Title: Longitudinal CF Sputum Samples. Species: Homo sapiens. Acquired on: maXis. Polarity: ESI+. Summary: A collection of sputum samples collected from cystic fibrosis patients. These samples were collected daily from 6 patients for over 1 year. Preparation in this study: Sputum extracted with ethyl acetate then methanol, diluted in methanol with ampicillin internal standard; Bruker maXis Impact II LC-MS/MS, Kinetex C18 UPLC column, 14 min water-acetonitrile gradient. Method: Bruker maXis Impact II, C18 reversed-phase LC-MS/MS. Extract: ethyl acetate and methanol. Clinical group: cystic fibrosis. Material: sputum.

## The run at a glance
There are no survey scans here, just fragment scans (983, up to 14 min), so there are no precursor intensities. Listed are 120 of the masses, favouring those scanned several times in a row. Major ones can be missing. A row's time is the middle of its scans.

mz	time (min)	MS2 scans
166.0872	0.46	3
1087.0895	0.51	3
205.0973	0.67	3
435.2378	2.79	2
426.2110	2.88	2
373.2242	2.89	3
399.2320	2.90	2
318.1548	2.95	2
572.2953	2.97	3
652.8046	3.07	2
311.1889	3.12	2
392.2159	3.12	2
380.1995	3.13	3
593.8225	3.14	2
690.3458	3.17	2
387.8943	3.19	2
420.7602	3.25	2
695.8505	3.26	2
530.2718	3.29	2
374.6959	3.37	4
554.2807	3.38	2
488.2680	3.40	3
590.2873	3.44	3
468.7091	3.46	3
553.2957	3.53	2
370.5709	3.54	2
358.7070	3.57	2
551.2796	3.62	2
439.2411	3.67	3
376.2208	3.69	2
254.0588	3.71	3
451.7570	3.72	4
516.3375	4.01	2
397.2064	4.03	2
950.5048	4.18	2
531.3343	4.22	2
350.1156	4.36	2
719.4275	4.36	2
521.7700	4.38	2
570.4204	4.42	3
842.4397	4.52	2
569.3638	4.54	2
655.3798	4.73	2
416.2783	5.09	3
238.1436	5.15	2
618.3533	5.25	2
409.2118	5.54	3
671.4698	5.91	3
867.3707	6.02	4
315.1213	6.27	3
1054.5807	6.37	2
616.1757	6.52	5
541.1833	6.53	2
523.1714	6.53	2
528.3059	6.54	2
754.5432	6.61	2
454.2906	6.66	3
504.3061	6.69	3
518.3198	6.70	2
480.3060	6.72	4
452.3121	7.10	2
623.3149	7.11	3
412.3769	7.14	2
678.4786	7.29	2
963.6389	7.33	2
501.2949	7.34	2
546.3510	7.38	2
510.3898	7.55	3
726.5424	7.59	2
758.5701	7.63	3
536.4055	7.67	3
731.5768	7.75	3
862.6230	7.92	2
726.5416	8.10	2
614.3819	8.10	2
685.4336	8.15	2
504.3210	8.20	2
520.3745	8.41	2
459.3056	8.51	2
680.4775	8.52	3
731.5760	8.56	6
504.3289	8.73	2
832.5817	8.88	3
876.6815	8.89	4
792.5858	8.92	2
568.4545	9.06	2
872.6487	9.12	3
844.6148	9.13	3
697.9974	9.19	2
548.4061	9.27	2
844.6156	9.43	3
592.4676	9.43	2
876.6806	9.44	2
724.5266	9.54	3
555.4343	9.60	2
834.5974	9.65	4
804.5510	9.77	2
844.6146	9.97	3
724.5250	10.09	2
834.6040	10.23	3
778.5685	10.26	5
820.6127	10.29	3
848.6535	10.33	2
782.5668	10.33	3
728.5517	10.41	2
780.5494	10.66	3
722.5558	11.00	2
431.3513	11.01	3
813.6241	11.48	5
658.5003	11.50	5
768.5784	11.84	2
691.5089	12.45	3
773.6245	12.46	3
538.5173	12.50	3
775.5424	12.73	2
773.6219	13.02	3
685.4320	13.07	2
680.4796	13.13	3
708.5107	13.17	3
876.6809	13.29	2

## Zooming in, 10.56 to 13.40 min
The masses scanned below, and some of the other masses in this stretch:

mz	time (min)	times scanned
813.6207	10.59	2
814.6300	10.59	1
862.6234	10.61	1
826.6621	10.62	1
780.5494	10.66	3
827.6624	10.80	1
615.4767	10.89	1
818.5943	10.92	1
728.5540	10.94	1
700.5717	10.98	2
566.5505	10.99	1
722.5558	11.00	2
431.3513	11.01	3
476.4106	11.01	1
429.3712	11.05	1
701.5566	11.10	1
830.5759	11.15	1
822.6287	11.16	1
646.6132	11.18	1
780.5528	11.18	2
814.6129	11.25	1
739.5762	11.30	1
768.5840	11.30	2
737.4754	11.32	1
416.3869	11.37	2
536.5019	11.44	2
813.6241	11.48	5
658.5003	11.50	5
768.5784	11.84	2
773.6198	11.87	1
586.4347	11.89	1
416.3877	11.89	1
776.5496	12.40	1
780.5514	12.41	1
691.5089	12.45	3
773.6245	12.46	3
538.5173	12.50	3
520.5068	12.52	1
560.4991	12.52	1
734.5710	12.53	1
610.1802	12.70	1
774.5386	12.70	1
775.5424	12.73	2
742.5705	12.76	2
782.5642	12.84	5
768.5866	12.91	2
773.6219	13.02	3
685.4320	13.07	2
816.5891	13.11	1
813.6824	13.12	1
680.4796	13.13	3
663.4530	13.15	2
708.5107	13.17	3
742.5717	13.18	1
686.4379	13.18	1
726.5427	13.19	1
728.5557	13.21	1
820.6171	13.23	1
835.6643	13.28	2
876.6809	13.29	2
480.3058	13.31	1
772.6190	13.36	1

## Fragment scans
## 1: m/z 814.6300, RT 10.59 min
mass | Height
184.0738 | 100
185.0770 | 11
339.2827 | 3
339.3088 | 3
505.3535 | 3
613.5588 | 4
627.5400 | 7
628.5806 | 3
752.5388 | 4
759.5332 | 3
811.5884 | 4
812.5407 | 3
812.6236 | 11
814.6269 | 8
Fragments are those of a phosphatidylcholine. Mass fits PC 38:2, C46H88NO8P, as [M+H]+.
Peaks: 184.0738: C5H15NO4P+

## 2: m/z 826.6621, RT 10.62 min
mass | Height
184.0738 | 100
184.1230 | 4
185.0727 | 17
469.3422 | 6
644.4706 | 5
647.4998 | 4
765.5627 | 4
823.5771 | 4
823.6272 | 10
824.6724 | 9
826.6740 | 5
Level 3: PC O-40:3 | C48H92NO7P | [M+H]+.
Peaks: 184.0738: C5H15NO4P+ | 469.3422: C27H50O4P+ | 647.4998: C36H72O7P+ (loss of C12H21N)

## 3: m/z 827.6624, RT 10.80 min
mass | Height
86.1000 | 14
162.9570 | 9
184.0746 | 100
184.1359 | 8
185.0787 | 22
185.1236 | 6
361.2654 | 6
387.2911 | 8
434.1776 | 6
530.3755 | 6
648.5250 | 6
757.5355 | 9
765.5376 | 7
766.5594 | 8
Tentative composition C47H92N2O7P+.

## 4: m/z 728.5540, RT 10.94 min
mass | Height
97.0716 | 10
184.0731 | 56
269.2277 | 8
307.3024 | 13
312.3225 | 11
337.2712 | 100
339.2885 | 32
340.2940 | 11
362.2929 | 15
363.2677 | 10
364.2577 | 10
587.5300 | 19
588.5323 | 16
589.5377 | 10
Ion formula C41H79NO7P+; adduct and structure open. Confidence 0.96.
Peaks: 184.0731: C5H15NO4P+ | 337.2712: C21H37O3+ | 339.2885: C21H39O3+ | 363.2677: C26H35O+ | 364.2577: C18H39NO4P+ | 588.5323: C38H70NO3+ (loss of C3H9O4P)

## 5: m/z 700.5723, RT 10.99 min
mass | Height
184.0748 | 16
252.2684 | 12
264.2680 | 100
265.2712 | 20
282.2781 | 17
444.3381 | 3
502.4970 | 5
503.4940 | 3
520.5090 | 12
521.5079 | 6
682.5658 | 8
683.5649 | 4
Fragments are those of a hexosylceramide. Mass fits HexCer 18:1;O2/16:0, C40H77NO8, as [M+H]+.
Peaks: 252.2684: C17H34N+ | 264.2680: C18H34N+ | 282.2781: C18H36NO+ | 502.4970: C34H64NO+ (loss of C6H14O7) | 520.5090: C34H66NO2+ (loss of C6H12O6) | 521.5079: C38H65+

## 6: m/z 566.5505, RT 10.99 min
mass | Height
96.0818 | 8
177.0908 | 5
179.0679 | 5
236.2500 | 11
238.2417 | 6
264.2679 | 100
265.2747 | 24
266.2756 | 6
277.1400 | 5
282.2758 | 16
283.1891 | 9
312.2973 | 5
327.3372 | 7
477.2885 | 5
ceramide; Cer 18:1;O2/18:0; C36H71NO3; [M+H]+.
Peaks: 264.2679: C18H34N+

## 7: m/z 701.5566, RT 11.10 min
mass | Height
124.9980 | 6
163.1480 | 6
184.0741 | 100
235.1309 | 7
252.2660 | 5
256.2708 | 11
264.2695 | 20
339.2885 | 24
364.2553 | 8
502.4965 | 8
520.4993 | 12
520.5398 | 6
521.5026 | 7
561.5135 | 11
Level 3: SM 34:2;O2 | C39H77N2O6P | [M+H]+. Sum composition; the individual chains are not resolved.
Peaks: 124.9980: C4HN2O3+ | 163.1480: C12H19+ | 235.1309: C14H19O3+ | 264.2695: C18H34N+ | 339.2885: C21H39O3+ | 502.4965: C34H64NO+ (loss of C5H14NO5P) | 521.5026: C33H65N2O2+ (loss of C6H13O4P)

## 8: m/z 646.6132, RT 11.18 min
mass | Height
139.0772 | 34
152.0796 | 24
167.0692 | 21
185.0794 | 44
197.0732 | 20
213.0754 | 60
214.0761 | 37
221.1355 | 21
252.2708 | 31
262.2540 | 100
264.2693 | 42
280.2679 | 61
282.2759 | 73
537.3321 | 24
Fragments are those of a ceramide. Mass fits Cer 42:3;O2, C42H79NO3, as [M+H]+.
Peaks: 167.0692: C9H11O3+ | 264.2693: C18H34N+

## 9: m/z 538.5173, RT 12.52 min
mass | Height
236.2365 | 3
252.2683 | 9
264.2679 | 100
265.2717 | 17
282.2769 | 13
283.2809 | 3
Level 3: Cer 18:1;O2/16:0 | C34H67NO3 | [M+H]+.
Peaks: 252.2683: C17H34N+ | 264.2679: C18H34N+ | 282.2769: C18H36NO+

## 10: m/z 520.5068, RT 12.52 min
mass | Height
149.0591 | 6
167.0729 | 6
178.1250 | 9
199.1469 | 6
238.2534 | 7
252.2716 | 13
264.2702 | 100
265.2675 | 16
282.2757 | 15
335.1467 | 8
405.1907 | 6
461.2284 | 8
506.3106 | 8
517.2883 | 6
Comes out with scan 9, and together they fit one molecule, C34H67NO3, as [M+H]+ there and [M+H-H2O]+ here. The fragments point to ceramide: Cer 18:1;O2/16:0, C34H67NO3, [M+H-H2O]+.
Peaks: 199.1469: C15H19+ | 238.2534: C16H32N+

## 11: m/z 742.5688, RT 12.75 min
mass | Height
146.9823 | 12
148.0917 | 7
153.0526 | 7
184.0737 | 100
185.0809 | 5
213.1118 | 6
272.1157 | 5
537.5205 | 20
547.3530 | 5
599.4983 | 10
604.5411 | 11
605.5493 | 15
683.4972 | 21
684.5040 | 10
Likely the lipid PC O-34:3 (C42H80NO7P, [M+H]+). Confidence 0.74.
Peaks: 184.0737: C5H15NO4P+ | 185.0809: C9H13O4+ | 213.1118: C11H17O4+ | 537.5205: C35H69O3+ | 599.4983: C39H67O4+ | 604.5411: C35H75NO4P+ (loss of C7H6O3) | 605.5493: C39H73O4+ (loss of C3H8NO3P) | 683.4972: C39H72O7P+ (loss of C3H9N) | 684.5040: C39H73O7P+•

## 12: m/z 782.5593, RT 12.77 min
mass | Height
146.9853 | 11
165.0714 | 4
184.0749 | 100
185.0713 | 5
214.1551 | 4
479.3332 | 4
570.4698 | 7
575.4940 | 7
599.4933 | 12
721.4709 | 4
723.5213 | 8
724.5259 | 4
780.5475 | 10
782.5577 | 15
Tentative composition C42H82NNaO8P+. This scan alone may not settle the call. Confidence 0.61.
Peaks: 184.0749: C12H10NO+ | 782.5577: C42H82NNaO8P+ precursor

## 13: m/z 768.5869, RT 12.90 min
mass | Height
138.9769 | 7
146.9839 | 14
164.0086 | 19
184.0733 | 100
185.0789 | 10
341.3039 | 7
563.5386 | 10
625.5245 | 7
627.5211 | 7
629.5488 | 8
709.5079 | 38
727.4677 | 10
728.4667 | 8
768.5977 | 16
Tentative composition C44H83NO7P+. Confidence 0.76.
Peaks: 146.9839: C4H4O4P+ | 184.0733: C5H15NO4P+ | 341.3039: C21H41O3+ | 563.5386: C37H71O3+ | 629.5488: C41H73O4+ (loss of C3H10NO3P)

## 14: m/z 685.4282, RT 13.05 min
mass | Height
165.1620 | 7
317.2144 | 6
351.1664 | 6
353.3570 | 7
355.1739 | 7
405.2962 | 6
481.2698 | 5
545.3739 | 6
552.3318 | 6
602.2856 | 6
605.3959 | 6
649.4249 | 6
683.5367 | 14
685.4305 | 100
Tentative composition C42H63NaO4P+. Another ion of the same compound would help confirm this.

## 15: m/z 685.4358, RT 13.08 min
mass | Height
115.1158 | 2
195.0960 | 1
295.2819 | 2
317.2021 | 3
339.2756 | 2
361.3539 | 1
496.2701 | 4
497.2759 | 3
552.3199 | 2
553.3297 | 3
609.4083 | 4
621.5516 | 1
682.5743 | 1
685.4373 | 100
Tentative composition C42H63NaO4P+. Another ion of the same compound would help confirm this.

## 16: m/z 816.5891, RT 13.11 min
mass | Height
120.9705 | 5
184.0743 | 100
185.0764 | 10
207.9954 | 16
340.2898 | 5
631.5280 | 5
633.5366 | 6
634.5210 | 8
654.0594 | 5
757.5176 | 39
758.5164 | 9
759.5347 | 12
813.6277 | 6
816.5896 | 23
Tentative composition C46H84NNaO7P+. This scan alone may not settle the call. Confidence 0.70.

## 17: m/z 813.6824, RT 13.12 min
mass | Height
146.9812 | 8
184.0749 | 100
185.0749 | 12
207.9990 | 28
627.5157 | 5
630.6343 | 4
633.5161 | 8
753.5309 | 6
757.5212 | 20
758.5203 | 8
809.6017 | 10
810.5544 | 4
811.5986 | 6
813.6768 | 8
Likely the lipid SM 42:2;O2 (C47H93N2O6P, [M+H]+). Confidence 0.75.
Peaks: 184.0749: C12H10NO+ | 207.9990: C5H7NO6P+ | 633.5161: C36H74O6P+ (loss of C11H20N2) | 813.6768: C47H94N2O6P+ precursor

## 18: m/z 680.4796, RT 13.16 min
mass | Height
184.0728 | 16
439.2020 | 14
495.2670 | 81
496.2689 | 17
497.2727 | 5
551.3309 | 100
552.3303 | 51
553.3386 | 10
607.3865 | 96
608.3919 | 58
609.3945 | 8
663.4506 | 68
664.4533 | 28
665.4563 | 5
Tentative composition C42H67NO4P+. Confidence 0.84. Likely class: Organic phosphoric acids and derivatives. This scan alone may not settle the call.
Peaks: 184.0728: C5H15NO4P+ | 439.2020: C26H32O4P+ | 495.2670: C30H40O4P+ (loss of C12H27N) | 607.3865: C38H56O4P+ (loss of C4H11N) | 663.4506: C42H64O4P+ (loss of NH3)

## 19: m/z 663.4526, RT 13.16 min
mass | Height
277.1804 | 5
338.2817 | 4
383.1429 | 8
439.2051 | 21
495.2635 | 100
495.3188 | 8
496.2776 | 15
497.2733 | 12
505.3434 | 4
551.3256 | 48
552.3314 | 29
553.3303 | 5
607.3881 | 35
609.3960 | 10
Putatively Tris(2,4-di-tert-butylphenyl)phosphate (C42H63O4P, [M+H]+): CC(C)(C)c1ccc(OP(=O)(Oc2ccc(C(C)(C)C)cc2C(C)(C)C)Oc2ccc(C(C)(C)C)cc2C(C)(C)C)c(C(C)(C)C)c1.
Peaks: 495.2635: C30H40O4P+ (loss of C12H24) | 551.3256: C34H48O4P+ (loss of C8H16) | 552.3314: C34H49O4P+• | 607.3881: C38H56O4P+ (loss of C4H8)

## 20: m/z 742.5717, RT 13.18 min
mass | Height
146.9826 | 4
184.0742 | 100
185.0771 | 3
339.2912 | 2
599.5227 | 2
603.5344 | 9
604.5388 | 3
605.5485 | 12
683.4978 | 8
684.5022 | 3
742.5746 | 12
Likely formula C42H80NO7P ([M+H]+, ion C42H81NO7P+). Confidence 0.92.
Peaks: 603.5344: C39H71O4+ (loss of C3H10NO3P) | 605.5485: C39H73O4+ (loss of C3H8NO3P) | 683.4978: C39H72O7P+ (loss of C3H9N) | 742.5746: C42H81NO7P+ precursor

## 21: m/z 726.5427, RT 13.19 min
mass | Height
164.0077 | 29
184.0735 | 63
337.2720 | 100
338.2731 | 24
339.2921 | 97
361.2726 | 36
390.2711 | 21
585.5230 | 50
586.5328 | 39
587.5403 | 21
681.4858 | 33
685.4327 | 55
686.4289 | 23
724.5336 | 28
Tentative composition C41H77NO7P+. Confidence 0.74.
Peaks: 184.0735: C5H15NO4P+ | 337.2720: C21H37O3+ | 339.2921: C24H37N+• | 361.2726: C23H37O3+ | 585.5230: C39H69O3+ (loss of C2H8NO4P) | 586.5328: C35H73NO3P+ (loss of C6H4O4) | 587.5403: C39H71O3+ (loss of C2H6NO4P) | 681.4858: C39H70O7P+ (loss of C2H7N)

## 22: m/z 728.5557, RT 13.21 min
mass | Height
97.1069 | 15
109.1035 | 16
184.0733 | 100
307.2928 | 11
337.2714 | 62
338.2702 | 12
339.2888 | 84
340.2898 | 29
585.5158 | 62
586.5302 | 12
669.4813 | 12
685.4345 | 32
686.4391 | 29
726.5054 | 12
Tentative composition C41H79NO7P+. Confidence 0.78. Likely class: Glycerophospholipids.
Peaks: 184.0733: C5H15NO4P+ | 337.2714: C21H37O3+ | 338.2702: C20H36NO3+ | 339.2888: C21H39O3+ | 586.5302: C35H73NO3P+ (loss of C6H6O4) | 669.4813: C38H70O7P+ (loss of C3H9N)

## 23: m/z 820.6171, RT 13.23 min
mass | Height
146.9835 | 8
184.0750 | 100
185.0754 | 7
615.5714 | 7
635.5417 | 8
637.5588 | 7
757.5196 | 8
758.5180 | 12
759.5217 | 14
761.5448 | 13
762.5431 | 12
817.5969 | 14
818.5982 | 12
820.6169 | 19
Tentatively the lipid PC O-40:6 (C48H86NO7P, [M+H]+). This scan alone may not settle the call. Confidence 0.69.
Peaks: 146.9835: C4H4O4P+ | 184.0750: C12H10NO+ | 615.5714: C41H75O3+ | 761.5448: C45H78O7P+ (loss of C3H9N) | 762.5431: C44H77NO7P+ (loss of C4H10) | 820.6169: C48H87NO7P+ precursor

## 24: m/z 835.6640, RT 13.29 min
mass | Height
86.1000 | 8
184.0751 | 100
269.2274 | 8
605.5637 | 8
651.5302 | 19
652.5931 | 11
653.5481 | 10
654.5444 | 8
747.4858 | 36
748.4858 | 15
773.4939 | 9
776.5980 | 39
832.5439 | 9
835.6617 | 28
Likely formula C49H91N2O6P ([M+H]+, ion C49H92N2O6P+). Confidence 0.74. Likely class: Sphingolipids.
Peaks: 184.0751: C12H10NO+ | 269.2274: C20H29+ | 776.5980: C46H83NO6P+ (loss of C3H9N) | 835.6617: C49H92N2O6P+ precursor

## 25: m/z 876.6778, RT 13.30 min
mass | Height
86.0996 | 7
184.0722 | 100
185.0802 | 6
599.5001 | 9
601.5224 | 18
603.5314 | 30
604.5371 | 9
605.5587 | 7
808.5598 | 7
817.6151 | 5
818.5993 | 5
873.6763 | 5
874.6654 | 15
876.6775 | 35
Tentatively the lipid PC O-44:6 (C52H94NO7P, [M+H]+). Confidence 0.58.
Peaks: 184.0722: C5H15NO4P+ | 185.0802: C9H13O4+ | 599.5001: C39H67O4+ | 603.5314: C39H71O4+ | 605.5587: C36H78O4P+ | 818.5993: C48H85NO7P+ (loss of C4H10) | 876.6775: C52H95NO7P+ precursor

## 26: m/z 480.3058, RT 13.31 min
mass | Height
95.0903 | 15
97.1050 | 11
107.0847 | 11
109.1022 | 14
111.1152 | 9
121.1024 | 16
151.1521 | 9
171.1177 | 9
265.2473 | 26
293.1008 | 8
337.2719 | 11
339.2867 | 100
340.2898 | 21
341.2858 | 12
[M+H]+ of LPE 18:1, C23H46NO7P (rule-based lipid annotation).
Peaks: 107.0847: C8H11+ | 337.2719: C21H37O3+ | 339.2867: C21H39O3+ (loss of C2H8NO4P)

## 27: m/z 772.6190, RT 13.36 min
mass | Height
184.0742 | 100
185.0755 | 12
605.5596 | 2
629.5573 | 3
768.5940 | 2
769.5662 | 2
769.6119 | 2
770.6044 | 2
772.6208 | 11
ether phosphatidylcholine; PC O-36:2; C44H86NO7P; [M+H]+.

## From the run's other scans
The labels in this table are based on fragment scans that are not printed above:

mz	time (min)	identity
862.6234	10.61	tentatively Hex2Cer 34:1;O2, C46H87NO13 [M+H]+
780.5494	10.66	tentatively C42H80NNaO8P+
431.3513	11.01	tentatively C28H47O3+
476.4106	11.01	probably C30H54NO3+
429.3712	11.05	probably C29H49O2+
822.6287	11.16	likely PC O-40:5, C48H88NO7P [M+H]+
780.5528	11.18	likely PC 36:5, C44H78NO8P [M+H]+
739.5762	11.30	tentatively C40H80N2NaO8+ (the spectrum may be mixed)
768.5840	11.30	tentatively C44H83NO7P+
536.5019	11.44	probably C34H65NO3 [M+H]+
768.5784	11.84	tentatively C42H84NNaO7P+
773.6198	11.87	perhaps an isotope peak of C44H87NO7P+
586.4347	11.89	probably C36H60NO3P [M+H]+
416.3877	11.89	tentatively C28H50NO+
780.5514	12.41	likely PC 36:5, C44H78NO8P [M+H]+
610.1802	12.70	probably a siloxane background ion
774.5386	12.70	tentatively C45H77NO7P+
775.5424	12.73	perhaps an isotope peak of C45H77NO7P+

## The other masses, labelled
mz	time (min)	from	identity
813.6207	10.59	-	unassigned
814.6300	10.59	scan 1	PC 38:2, C46H88NO8P [M+H]+
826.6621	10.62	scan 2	PC O-40:3, C48H92NO7P [M+H]+
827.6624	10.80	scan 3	tentatively C47H92N2O7P+
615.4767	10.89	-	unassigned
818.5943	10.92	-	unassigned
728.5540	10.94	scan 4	C41H79NO7P+
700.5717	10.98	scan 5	HexCer 18:1;O2/16:0, C40H77NO8 [M+H]+
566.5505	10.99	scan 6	Cer 18:1;O2/18:0, C36H71NO3 [M+H]+
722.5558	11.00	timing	probably [M+Na]+ of the molecule that gives 700.5717 (HexCer 18:1;O2/16:0)
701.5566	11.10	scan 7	SM 34:2;O2, C39H77N2O6P [M+H]+
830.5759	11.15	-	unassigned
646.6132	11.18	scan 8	Cer 42:3;O2, C42H79NO3 [M+H]+
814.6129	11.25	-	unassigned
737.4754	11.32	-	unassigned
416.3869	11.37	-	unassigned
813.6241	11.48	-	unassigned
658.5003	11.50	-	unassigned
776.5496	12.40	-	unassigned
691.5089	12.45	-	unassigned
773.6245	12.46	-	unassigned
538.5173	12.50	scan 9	Cer 18:1;O2/16:0, C34H67NO3 [M+H]+
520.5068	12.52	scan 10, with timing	probably [M+H-H2O]+ of the molecule that gives 538.5173 (Cer 18:1;O2/16:0)
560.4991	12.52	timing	probably [M+Na]+ of the molecule that gives 538.5173 (Cer 18:1;O2/16:0)
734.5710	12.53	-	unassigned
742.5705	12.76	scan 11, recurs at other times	likely PC O-34:3, C42H80NO7P [M+H]+ (perhaps background, or a peak's tail)
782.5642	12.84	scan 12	tentatively C42H82NNaO8P+
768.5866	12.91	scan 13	tentatively C44H83NO7P+
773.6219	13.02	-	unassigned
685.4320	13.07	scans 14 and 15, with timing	probably [M+Na]+ of the molecule that gives 663.4530 (putatively Tris(2,4-di-tert-butylphenyl)phosphate), usually a lab contaminant
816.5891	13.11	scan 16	tentatively C46H84NNaO7P+
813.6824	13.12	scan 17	likely SM 42:2;O2, C47H93N2O6P [M+H]+
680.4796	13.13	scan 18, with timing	probably [M+NH4]+ of the molecule that gives 663.4530 (putatively Tris(2,4-di-tert-butylphenyl)phosphate), usually a lab contaminant
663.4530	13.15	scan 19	putatively Tris(2,4-di-tert-butylphenyl)phosphate, C42H63O4P [M+H]+, usually a lab contaminant
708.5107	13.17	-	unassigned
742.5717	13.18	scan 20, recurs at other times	probably C42H80NO7P [M+H]+ (perhaps background, or a peak's tail)
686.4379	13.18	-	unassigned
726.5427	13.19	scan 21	tentatively C41H77NO7P+
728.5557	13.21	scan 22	tentatively C41H79NO7P+
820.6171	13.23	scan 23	tentatively PC O-40:6, C48H86NO7P [M+H]+
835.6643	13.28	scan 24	probably C49H91N2O6P [M+H]+
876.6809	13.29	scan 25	tentatively PC O-44:6, C52H94NO7P [M+H]+
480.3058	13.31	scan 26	LPE 18:1, C23H46NO7P [M+H]+
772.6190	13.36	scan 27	PC O-36:2, C44H86NO7P [M+H]+

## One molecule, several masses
- At 10.98 min, 2 masses probably come from one molecule, HexCer 18:1;O2/16:0 (C40H77NO8): 700.5717 [M+H]+ and 722.5558 [M+Na]+.
- At 12.50 min, 3 masses probably come from one molecule, Cer 18:1;O2/16:0 (C34H67NO3): 538.5173 [M+H]+, 560.4991 [M+Na]+ and 520.5068 [M+H-H2O]+.
- At 13.15 min, 3 masses probably come from one molecule, putatively Tris(2,4-di-tert-butylphenyl)phosphate (C42H63O4P), usually a lab contaminant: 663.4530 [M+H]+, 685.4320 [M+Na]+ and 680.4796 [M+NH4]+.